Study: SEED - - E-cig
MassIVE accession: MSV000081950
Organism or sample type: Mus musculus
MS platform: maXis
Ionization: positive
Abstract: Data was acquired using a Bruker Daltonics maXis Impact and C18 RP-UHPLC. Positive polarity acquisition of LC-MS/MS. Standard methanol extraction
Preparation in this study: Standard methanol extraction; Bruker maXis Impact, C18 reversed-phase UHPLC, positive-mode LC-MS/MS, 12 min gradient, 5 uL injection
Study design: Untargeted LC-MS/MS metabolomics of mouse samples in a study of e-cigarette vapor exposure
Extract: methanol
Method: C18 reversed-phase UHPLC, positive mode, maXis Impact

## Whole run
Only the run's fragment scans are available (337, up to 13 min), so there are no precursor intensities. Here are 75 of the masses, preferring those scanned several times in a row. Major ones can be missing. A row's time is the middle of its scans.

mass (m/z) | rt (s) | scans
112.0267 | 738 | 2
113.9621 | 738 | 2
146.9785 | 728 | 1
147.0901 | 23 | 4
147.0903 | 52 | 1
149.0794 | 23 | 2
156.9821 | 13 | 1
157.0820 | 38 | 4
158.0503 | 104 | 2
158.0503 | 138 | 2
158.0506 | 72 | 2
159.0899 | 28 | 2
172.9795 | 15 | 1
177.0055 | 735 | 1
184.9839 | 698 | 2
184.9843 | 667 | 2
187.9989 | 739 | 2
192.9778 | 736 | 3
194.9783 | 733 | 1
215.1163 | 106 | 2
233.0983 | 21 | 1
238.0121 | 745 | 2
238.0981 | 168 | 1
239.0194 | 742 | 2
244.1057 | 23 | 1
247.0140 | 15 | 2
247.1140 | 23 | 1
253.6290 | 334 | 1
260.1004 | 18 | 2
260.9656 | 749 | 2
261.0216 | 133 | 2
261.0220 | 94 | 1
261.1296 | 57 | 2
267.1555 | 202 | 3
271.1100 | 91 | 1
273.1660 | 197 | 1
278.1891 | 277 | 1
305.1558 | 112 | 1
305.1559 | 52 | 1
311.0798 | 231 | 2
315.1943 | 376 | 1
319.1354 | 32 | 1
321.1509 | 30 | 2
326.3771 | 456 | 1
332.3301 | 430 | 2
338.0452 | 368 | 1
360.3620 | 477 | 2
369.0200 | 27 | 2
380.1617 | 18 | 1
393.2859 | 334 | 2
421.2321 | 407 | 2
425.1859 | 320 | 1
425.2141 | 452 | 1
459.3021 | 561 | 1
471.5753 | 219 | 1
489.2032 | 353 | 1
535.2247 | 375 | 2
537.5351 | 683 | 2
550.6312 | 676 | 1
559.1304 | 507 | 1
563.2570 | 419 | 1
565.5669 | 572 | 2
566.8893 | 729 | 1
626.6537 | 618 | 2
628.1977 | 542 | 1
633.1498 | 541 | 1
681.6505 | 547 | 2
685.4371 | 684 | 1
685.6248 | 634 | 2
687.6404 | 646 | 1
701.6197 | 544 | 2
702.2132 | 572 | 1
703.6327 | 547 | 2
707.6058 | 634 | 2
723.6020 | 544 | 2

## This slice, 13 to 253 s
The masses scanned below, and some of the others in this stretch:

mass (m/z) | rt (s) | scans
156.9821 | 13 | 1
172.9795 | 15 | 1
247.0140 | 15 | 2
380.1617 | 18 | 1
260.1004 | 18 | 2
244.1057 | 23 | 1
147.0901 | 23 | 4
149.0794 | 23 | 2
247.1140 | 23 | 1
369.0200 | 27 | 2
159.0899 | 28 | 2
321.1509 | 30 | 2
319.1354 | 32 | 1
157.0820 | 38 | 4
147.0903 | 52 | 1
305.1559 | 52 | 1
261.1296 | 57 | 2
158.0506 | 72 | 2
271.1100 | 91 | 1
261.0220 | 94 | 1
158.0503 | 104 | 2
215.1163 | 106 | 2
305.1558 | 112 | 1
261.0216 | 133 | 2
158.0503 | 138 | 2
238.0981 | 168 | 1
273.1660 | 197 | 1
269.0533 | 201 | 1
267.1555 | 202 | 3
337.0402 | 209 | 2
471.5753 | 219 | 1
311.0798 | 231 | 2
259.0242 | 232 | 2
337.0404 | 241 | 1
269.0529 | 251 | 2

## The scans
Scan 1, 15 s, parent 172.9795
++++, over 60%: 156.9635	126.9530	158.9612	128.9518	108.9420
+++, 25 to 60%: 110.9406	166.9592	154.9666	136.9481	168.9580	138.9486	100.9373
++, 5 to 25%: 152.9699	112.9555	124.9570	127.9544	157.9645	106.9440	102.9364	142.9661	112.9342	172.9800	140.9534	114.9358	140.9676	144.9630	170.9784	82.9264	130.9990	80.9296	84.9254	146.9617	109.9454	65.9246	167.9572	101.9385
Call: Reads as inorganic or metal-containing ion.

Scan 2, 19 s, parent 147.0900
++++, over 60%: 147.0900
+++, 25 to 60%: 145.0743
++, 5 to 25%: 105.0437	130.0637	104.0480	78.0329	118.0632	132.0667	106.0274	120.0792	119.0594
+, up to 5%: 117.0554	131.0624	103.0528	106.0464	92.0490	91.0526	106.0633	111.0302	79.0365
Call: Neutral formula C9H10N2 ([M+H]+); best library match Myosmine, SMILES c1cncc(C2=NCCC2)c1.

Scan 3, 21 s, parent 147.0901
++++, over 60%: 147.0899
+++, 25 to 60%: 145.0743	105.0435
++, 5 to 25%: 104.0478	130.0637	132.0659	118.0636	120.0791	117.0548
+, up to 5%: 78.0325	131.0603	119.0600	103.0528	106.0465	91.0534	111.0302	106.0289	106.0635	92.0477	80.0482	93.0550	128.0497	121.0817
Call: [M+H]+ of Myosmine (C9H10N2); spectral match. c1cncc(C2=NCCC2)c1

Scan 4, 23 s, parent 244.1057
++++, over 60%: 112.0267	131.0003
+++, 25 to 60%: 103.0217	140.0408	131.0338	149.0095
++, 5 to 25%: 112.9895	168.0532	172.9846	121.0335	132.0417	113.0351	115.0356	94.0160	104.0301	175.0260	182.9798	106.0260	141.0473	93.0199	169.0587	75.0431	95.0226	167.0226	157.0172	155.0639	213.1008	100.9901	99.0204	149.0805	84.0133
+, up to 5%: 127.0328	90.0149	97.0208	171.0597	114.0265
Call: Small ions: 149.0805 C7H9N4+, 95.0226 C4H3N2O+, 75.0431 C3H7O2+. No formula scored well. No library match.

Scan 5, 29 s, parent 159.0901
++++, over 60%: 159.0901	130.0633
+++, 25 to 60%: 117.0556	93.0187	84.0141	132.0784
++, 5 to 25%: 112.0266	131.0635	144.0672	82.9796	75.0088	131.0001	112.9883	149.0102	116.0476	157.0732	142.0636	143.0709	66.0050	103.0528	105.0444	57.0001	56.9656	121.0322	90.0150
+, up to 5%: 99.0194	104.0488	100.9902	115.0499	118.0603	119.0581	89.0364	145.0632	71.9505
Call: Neutral losses: HCN to 132.0784. Ion C10H11N2+, likely [M+H]+ of C10H10N2; structure open.
Structure candidates for C10H10N2 [M+H]+, most likely first:
Nicotyrine, Cn1cccc1-c1cccnc1, p=22%
something else, p=78%

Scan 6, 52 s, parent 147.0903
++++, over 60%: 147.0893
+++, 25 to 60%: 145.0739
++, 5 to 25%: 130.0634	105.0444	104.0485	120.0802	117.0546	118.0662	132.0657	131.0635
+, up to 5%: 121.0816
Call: [M+H]+ of Myosmine (C9H10N2); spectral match. c1cncc(C2=NCCC2)c1

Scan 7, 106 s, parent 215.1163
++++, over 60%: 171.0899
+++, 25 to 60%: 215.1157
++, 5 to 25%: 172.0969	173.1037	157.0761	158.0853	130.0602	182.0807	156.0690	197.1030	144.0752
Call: Ion C13H15N2O+, likely [M+H]+ of C13H14N2O; structure open.

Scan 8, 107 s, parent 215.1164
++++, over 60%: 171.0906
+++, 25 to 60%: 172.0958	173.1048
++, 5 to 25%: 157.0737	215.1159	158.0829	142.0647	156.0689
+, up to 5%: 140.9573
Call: Ion C13H15N2O+, likely [M+H]+ of C13H14N2O; structure open.

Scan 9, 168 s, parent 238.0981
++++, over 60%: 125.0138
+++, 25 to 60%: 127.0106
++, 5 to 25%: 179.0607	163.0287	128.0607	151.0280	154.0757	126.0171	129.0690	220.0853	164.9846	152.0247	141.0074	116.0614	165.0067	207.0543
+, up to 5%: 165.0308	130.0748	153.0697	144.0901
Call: The ion is C13H17ClNO+. Likely class: Benzene and substituted derivatives.

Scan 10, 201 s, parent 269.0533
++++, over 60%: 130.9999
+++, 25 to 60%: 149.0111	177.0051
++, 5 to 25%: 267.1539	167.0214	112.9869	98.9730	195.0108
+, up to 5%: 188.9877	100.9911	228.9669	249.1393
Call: Reads as metal adduct ion.

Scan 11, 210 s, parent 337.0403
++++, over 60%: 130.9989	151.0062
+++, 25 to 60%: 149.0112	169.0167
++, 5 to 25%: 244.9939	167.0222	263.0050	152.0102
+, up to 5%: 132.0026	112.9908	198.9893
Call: Reads as metal adduct ion.

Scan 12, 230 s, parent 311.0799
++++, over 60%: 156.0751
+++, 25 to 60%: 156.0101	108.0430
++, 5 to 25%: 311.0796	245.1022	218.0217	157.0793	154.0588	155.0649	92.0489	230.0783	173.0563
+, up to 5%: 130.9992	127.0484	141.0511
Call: Small ions: 156.0751 C6H10N3O2+, 108.0430 C6H6NO+, 92.0489 C6H6N+. No formula scored well. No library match.

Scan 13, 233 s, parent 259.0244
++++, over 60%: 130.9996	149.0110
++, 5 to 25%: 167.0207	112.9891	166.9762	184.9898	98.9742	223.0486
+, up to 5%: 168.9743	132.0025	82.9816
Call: Reads as metal adduct ion.

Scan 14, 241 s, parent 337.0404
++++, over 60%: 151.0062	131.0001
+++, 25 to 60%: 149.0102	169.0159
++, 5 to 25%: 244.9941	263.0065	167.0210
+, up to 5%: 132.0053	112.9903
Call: Reads as metal adduct ion.

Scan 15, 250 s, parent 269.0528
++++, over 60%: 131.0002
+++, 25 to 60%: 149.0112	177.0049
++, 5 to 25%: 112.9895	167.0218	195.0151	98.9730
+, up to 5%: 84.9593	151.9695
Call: Reads as metal adduct ion.

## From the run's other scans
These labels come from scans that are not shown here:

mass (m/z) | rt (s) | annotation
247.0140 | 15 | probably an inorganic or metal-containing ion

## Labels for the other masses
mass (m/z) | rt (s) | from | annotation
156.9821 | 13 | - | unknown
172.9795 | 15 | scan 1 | probably an inorganic or metal-containing ion
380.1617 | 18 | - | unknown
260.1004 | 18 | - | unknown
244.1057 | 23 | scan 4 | unknown
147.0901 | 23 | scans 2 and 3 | putatively Myosmine, C9H10N2 [M+H]+
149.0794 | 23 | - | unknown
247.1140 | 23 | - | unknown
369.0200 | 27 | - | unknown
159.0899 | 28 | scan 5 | probably C10H10N2 [M+H]+
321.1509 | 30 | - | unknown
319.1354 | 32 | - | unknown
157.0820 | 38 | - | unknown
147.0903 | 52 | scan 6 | putatively Myosmine, C9H10N2 [M+H]+
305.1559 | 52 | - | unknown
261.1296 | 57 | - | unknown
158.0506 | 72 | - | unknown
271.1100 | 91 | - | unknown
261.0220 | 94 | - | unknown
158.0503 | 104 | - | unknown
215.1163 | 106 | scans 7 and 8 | probably C13H14N2O [M+H]+
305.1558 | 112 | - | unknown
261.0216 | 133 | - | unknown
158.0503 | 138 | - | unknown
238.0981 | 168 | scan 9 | C13H17ClNO+
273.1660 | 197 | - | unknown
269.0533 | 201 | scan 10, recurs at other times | probably a metal adduct ion (perhaps background, or a peak's tail)
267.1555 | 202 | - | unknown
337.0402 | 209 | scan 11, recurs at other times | probably a metal adduct ion (perhaps background, or a peak's tail)
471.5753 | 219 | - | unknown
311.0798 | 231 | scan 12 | unknown
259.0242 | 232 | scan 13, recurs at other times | probably a metal adduct ion (perhaps background, or a peak's tail)
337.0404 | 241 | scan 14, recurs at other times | probably a metal adduct ion (perhaps background, or a peak's tail)
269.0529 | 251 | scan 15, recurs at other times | probably a metal adduct ion (perhaps background, or a peak's tail)